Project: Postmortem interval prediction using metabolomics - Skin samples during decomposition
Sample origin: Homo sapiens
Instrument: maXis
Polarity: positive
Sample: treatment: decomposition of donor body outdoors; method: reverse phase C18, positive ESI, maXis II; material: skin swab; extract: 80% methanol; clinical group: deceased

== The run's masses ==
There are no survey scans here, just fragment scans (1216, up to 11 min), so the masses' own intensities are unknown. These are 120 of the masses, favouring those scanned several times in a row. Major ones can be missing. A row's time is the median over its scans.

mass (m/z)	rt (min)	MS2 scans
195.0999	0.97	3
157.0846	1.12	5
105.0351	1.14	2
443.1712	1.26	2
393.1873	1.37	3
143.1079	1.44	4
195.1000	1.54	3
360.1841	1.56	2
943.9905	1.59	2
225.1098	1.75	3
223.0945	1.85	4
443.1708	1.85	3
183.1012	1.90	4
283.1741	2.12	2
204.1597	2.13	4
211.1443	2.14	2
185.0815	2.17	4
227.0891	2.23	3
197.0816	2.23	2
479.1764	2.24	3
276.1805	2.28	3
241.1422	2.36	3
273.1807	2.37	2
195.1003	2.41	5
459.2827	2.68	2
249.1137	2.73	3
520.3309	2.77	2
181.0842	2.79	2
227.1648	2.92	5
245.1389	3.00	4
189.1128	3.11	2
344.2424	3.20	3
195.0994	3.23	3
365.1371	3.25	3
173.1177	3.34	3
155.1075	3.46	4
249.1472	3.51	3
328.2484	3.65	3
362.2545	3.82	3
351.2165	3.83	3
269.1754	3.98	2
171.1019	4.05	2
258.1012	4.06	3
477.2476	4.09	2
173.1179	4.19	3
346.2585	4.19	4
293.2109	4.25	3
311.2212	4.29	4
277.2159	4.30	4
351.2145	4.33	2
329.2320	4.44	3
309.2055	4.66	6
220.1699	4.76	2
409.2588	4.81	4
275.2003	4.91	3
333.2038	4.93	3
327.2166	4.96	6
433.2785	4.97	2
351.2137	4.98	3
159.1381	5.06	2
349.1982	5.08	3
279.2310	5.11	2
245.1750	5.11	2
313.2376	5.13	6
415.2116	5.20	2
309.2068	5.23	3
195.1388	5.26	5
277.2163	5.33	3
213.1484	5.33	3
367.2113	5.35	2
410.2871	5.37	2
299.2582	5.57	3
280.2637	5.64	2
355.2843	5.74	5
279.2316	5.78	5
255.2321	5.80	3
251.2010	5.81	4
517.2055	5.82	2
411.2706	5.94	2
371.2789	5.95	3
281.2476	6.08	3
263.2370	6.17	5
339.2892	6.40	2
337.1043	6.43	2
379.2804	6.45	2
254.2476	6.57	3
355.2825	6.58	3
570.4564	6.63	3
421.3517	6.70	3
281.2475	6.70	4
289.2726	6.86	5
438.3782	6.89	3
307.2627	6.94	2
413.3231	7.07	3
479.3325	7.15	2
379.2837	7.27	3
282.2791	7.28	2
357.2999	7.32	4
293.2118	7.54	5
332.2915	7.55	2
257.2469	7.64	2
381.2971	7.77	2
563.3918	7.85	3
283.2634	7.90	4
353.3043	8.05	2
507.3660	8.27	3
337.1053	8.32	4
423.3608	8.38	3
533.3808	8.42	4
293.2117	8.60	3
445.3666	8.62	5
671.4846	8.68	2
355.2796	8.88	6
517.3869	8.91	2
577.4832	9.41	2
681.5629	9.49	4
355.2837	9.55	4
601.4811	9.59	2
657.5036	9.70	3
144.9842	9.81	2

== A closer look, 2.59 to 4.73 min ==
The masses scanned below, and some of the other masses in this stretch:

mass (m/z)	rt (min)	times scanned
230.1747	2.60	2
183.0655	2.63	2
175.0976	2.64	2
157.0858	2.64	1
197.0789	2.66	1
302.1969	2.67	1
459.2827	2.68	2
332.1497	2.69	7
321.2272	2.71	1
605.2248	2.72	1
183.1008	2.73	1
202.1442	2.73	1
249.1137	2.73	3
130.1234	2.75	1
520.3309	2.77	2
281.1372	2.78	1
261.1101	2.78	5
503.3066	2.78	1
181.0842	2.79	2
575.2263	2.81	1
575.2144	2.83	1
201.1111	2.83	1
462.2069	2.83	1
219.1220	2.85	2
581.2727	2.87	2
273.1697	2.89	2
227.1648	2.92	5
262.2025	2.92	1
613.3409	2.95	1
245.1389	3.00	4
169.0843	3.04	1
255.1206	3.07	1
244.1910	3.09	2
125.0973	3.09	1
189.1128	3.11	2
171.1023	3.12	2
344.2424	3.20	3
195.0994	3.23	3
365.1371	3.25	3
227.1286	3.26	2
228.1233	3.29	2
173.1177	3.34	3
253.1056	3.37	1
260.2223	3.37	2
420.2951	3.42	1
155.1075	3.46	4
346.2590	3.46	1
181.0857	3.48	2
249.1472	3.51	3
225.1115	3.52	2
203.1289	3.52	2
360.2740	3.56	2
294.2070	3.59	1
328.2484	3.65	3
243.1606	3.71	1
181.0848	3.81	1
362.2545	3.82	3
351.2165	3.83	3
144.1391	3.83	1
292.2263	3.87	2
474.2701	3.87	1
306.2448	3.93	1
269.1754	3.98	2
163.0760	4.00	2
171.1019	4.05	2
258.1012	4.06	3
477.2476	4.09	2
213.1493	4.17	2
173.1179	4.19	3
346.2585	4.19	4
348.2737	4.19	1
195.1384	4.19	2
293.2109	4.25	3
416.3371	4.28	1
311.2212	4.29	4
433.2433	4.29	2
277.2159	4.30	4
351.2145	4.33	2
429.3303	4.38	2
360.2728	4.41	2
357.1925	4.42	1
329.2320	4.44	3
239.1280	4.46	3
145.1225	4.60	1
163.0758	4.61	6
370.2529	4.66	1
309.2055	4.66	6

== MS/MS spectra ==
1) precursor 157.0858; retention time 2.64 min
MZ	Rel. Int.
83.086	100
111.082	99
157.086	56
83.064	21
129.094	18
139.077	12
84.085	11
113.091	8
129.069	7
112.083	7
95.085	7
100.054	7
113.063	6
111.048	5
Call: Ion formula C8H13O3+; adduct and structure open. This scan alone may not settle the call.
Peaks: 157.086 C8H13O3+ precursor; 111.082 C7H11O+; 95.085 C7H11+; 83.086 C6H11+
Possible structures (probability): Suberic acid, O=C(O)CCCCCCC(=O)O as [M+H-H2O]+: 0.12; 3,3,5-trimethyloxane-2,6-dione, CC1CC(C)(C)C(=O)OC1=O as [M+H]+: 0.06; 3,3,5,5-tetramethyloxolane-2,4-dione, CC1(C)OC(=O)C(C)(C)C1=O as [M+H]+: 0.04; not listed: 0.78

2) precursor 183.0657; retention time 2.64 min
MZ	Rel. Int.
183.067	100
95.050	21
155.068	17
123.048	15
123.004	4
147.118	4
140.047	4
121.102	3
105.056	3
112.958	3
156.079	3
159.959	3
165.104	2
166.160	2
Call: [M+H]+ of C9H10O4; a weak lead is Syringaldehyde, COc1cc(C=O)cc(OC)c1O or something close to it.

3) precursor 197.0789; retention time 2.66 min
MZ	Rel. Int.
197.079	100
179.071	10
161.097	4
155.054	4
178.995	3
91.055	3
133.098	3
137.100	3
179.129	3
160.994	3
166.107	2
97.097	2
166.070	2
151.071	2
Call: Ion formula C8H14NaO4+; adduct and structure open. Another ion of the same compound would help confirm this.

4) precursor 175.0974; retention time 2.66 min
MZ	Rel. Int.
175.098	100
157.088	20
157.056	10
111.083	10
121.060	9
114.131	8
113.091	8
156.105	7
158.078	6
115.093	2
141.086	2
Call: Ion formula probably C8H15O4+. This scan alone may not settle the call.

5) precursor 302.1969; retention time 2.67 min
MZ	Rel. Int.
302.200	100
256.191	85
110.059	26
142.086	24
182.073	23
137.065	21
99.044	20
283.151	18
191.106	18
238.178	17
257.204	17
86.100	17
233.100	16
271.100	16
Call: Ion formula probably C15H28NO5+.

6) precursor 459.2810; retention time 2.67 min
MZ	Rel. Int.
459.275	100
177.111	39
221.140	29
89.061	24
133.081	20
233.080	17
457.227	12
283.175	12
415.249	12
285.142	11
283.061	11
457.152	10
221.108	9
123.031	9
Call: [M+H]+ of C20H42O11, probably decaethylene glycol, OCCOCCOCCOCCOCCOCCOCCOCCOCCOCCO.

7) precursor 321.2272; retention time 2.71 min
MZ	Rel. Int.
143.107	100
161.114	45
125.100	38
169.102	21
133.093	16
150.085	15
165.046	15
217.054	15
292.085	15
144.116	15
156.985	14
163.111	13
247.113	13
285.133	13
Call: Ion formula C16H33O6+; adduct and structure open. This scan alone may not settle the call. Much of the strong signal is not assigned to this ion.

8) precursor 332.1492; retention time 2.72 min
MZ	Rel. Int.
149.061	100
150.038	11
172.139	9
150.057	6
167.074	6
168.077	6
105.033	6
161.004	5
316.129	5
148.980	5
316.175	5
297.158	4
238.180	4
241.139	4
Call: Ion formula probably C18H22NO5+.
Peaks: 149.061 C9H9O2+; 105.033 C7H5O+

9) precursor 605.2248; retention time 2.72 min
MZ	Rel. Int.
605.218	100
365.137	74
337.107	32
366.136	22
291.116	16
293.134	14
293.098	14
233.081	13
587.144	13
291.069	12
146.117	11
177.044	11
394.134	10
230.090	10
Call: [M+Na]+ of C28H38O13; a weak lead is Lyoniresinol 9'-glucoside, COc1cc(C2c3c(cc(OC)c(O)c3OC)CC(CO)C2COC2OC(CO)C(O)C(O)C2O)cc(OC)c1O or something close to it. This scan alone may not settle the call.
Peaks: 605.218 C28H38NaO13+ precursor; 365.137 C20H22NaO5+; 337.107 C18H18NaO5+

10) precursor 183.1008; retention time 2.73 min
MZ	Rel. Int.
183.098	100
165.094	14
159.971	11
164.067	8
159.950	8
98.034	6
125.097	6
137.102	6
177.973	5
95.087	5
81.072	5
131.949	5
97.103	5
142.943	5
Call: Low-mass fragments fit 97.103 C7H13+, 95.087 C7H11+.

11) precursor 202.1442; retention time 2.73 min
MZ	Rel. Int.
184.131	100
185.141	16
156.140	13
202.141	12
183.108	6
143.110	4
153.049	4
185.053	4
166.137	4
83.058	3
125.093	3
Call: Ion formula C10H20NO3+; adduct and structure open. This scan alone may not settle the call.

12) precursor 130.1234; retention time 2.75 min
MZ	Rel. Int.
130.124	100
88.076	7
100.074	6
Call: Ion formula probably C7H16NO+. This scan alone may not settle the call.
Peaks: 130.124 C7H16NO+ precursor; 100.074 C5H10NO+; 88.076 C4H10NO+

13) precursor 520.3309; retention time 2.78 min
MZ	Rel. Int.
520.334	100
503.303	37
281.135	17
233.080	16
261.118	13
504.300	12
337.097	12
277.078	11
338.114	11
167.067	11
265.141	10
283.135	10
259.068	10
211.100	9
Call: Ion formula probably C22H50NO12+. This scan alone may not settle the call.
Peaks: 520.334 C22H50NO12+ precursor; 504.300 C21H46NO12+; 503.303 C22H47O12+; 283.135 C18H19O3+; 277.078 C7H17O11+; 265.141 C15H21O4+; 233.080 C13H13O4+

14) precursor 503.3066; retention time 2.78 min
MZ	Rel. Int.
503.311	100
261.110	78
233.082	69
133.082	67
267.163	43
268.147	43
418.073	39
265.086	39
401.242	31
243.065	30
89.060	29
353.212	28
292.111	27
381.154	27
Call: Ion formula C22H47O12+; adduct and structure open. This scan alone may not settle the call.

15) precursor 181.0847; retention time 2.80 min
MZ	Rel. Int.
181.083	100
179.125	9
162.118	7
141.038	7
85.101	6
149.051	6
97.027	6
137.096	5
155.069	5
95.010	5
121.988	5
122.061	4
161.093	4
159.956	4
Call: Mass differences fit CO2 to 137.096. Low-mass fragments fit 85.101 C6H13+.

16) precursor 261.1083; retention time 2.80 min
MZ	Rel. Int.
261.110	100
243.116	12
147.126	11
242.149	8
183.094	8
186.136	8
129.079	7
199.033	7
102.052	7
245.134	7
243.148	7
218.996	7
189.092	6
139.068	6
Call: Ion formula probably C13H18NaO4+. Another ion of the same compound would help confirm this.

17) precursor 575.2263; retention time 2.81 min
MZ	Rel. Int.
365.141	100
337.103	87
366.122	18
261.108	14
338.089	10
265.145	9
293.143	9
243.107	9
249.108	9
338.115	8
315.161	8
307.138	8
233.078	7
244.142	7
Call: Ion C31H36NaO9+, likely [M+Na]+ of C31H36O9; structure open. This scan alone may not settle the call.
Peaks: 365.141 C22H21O5+; 337.103 C18H18NaO5+; 315.161 C19H23O4+; 265.145 C15H21O4+; 261.108 C13H18NaO4+; 249.108 C12H18NaO4+; 243.107 C8H19O8+

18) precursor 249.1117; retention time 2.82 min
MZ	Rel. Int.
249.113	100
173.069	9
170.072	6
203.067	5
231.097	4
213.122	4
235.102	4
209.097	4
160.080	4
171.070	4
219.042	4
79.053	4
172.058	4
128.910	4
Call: Ion formula probably C14H17O4+. This scan alone may not settle the call.

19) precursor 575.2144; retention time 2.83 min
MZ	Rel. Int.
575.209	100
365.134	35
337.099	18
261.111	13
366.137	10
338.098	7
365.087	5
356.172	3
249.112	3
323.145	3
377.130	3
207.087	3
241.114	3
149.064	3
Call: Ion formula probably C27H36NaO12+. This scan alone may not settle the call.
Peaks: 575.209 C27H36NaO12+ precursor; 365.134 C20H22NaO5+; 207.087 C8H15O6+

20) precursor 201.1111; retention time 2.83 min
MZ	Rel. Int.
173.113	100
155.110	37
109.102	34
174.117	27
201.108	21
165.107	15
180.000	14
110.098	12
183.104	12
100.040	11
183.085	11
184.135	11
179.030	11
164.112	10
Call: Ion formula C10H17O4+; adduct and structure open. This scan alone may not settle the call.

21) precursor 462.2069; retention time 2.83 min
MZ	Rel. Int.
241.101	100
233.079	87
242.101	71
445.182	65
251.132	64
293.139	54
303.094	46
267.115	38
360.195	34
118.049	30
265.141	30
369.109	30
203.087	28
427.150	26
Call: Mass differences fit NH3 to 445.182. Low-mass fragments fit 118.049 C4H8NO3+. Formula candidates: C19H32N3O10+ 0.50; C23H32N3O5S+ 0.13.

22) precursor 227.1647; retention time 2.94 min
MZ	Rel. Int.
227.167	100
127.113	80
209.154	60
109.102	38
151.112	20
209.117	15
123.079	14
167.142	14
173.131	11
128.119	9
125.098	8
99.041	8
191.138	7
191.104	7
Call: Ion formula C13H23O3+; adduct and structure open.
Peaks: 227.167 C13H23O3+ precursor; 209.154 C13H21O2+; 173.131 C13H17+; 167.142 C11H19O+; 151.112 C10H15O+; 127.113 C8H15O+; 125.098 C8H13O+; 123.079 C8H11O+; 109.102 C8H13+

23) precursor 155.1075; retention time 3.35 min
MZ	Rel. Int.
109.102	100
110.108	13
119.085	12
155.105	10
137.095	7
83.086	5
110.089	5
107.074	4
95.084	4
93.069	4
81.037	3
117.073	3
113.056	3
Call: Ion C9H15O2+, likely [M+H]+ of C9H14O2; structure open.
Peaks: 137.095 C9H13O+; 119.085 C9H11+; 109.102 C8H13+; 83.086 C6H11+
Possible structures for C9H14O2 [M+H]+ (probability): 2-nonen-4-olide, CCCCCC1C=CC(=O)O1: 0.43; 2-butan-2-yl-2,3-dihydropyran-6-one, CCC(C)C1CC=CC(=O)O1: 0.05; 2-butyl-3-methyl-2H-furan-5-one, CCCCC1OC(=O)C=C1C: 0.03; not listed: 0.49

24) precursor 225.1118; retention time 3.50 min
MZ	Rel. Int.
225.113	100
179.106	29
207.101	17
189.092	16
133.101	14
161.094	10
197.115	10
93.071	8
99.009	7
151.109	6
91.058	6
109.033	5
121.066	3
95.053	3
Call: Ion formula C12H17O4+; adduct and structure open.
Peaks: 225.113 C12H17O4+ precursor; 207.101 C12H15O3+; 189.092 C12H13O2+; 179.106 C11H15O2+; 161.094 C11H13O+; 133.101 C10H13+; 121.066 C8H9O+; 99.009 C4H3O3+; 93.071 C7H9+

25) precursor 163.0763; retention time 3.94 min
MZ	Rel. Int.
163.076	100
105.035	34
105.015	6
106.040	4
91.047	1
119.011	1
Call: Ion formula C10H11O2+; adduct and structure open. May be an in-source fragment.
Peaks: 163.076 C10H11O2+ precursor; 105.035 C7H5O+

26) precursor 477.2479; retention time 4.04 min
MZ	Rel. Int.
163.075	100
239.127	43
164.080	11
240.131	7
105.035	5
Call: Ion formula C26H37O8+; adduct and structure open.
Peaks: 239.127 C13H19O4+; 163.075 C10H11O2+; 105.035 C7H5O+

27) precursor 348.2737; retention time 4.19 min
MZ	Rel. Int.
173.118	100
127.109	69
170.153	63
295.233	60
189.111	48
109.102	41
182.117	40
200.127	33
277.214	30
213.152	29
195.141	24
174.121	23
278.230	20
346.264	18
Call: Ion formula probably C18H38NO5+.

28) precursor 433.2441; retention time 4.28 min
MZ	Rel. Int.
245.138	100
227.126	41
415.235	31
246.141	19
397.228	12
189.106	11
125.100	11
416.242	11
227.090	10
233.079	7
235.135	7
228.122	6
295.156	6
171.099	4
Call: Ion formula probably C21H37O9+.
Peaks: 415.235 C21H35O8+; 245.138 C12H21O5+; 235.135 C14H19O3+; 233.079 C13H13O4+; 227.126 C12H19O4+; 227.090 C11H15O5+

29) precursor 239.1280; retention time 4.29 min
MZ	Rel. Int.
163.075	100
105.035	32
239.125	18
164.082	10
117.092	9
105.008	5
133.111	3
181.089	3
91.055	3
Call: Ion C13H19O4+, likely [M+H]+ of C13H18O4; structure open.
Peaks: 239.125 C13H19O4+ precursor; 163.075 C10H11O2+; 117.092 C6H13O2+; 105.035 C7H5O+

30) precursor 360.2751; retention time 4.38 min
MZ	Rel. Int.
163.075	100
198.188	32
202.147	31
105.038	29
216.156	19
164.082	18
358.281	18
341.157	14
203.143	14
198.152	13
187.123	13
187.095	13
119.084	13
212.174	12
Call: Ion formula probably C19H38NO5+. This scan alone may not settle the call. Much of the strong signal is not assigned to this ion.

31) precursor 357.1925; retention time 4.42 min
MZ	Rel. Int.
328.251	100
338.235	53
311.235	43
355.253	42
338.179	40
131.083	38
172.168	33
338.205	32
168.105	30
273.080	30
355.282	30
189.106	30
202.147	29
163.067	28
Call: No annotation.

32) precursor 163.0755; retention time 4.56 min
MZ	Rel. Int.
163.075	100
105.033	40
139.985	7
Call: Ion formula C10H11O2+; adduct and structure open. May be an in-source fragment.
Peaks: 163.075 C10H11O2+ precursor; 105.033 C7H5O+

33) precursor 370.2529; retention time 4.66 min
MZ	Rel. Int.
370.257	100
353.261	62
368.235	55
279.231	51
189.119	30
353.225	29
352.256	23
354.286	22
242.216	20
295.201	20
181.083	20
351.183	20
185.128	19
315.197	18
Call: Ion formula probably C18H37NNaO5+. Another ion of the same compound would help confirm this. Much of the strong signal is not assigned to this ion.

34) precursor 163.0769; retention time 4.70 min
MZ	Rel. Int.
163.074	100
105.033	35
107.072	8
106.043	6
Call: Ion formula C10H11O2+; adduct and structure open.
Peaks: 163.074 C10H11O2+ precursor; 105.033 C7H5O+
Possible structures for C10H10O2 [M+H]+ (probability): Benzoylacetone, CC(=O)CC(=O)c1ccccc1: 0.50; Allyl benzoate, C=CCOC(=O)c1ccccc1: 0.14; not listed: 0.36

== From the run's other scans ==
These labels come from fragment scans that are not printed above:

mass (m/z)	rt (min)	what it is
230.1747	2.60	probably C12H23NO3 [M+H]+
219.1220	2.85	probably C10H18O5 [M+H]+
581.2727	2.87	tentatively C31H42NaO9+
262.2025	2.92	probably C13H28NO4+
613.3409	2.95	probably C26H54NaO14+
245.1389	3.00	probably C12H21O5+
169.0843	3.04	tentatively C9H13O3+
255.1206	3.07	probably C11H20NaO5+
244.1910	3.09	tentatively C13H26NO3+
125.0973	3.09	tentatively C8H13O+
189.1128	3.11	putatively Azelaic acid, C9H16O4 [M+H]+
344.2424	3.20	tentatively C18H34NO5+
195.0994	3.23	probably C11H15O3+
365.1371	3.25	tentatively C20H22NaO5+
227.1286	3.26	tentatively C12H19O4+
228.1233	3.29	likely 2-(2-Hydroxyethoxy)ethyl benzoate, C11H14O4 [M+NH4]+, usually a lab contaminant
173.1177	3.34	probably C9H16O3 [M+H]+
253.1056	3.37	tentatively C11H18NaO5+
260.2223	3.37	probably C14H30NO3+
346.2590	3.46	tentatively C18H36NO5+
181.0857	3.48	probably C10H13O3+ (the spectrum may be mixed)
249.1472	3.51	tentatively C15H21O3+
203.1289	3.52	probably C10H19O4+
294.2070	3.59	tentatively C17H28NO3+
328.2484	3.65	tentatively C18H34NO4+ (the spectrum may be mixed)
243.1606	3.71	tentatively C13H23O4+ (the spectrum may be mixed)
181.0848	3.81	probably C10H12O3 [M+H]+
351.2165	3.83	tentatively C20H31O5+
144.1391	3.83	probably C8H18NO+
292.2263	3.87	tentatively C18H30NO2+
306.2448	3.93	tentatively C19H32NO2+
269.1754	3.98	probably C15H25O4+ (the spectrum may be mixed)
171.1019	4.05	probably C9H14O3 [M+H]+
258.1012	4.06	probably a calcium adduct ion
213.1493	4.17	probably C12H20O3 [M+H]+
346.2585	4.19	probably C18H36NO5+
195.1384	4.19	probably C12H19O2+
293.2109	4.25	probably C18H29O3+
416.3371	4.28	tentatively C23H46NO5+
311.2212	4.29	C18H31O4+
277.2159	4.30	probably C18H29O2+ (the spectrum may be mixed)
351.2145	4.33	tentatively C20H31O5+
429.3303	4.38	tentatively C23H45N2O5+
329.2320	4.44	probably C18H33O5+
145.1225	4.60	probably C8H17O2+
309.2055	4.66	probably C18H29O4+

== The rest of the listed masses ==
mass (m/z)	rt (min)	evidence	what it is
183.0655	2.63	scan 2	tentatively Syringaldehyde or an isomer, C9H10O4 [M+H]+
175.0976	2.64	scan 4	tentatively C8H15O4+
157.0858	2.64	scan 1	probably C8H13O3+
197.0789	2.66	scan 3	probably C8H14NaO4+
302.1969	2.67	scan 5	tentatively C15H28NO5+
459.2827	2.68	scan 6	likely decaethylene glycol, C20H42O11 [M+H]+, usually a lab contaminant
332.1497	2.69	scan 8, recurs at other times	tentatively C18H22NO5+ (perhaps background, or a peak's tail)
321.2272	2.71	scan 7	probably C16H33O6+ (the spectrum may be mixed)
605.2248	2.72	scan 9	tentatively Lyoniresinol 9'-glucoside or an isomer, C28H38O13 [M+Na]+
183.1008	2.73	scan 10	unlabelled
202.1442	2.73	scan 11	probably C10H20NO3+
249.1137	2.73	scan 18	tentatively C14H17O4+
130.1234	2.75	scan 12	tentatively C7H16NO+
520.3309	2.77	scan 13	tentatively C22H50NO12+
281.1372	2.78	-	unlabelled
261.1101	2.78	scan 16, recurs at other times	tentatively C13H18NaO4+ (perhaps background, or a peak's tail)
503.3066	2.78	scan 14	probably C22H47O12+, in a PEG-type series, so probably a contaminant
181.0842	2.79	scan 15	unlabelled
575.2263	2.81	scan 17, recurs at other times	probably C31H36O9 [M+Na]+ (perhaps background, or a peak's tail)
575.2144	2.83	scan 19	tentatively C27H36NaO12+
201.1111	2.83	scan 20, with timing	probably [M+H-H2O]+ of the molecule that gives 219.1220 (C10H18O5)
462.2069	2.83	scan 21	unlabelled
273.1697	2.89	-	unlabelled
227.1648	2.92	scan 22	C13H23O3+
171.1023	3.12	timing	probably [M+H-H2O]+ of the molecule that gives 189.1128 (putatively Azelaic acid)
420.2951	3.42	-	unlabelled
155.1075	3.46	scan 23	probably C9H14O2 [M+H]+
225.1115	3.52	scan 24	C12H17O4+
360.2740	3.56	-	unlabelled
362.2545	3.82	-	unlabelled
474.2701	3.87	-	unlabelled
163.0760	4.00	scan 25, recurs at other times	C10H11O2+ (perhaps background, or a peak's tail)
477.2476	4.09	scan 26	C26H37O8+
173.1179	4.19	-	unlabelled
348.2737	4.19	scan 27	tentatively C18H38NO5+
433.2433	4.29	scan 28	tentatively C21H37O9+
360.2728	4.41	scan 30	tentatively C19H38NO5+ (the spectrum may be mixed)
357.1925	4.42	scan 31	unlabelled
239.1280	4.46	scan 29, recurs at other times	probably C13H18O4 [M+H]+ (perhaps background, or a peak's tail)
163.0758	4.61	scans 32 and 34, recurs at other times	C10H11O2+ (perhaps background, or a peak's tail)
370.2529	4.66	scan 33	tentatively C18H37NNaO5+ (the spectrum may be mixed)

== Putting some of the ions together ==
- At 2.85 min, 2 masses probably come from one molecule, C10H18O5: 219.1220 [M+H]+ and 201.1111 [M+H-H2O]+.
- At 3.11 min, 2 masses probably come from one molecule, putatively Azelaic acid (C9H16O4): 189.1128 [M+H]+ and 171.1023 [M+H-H2O]+.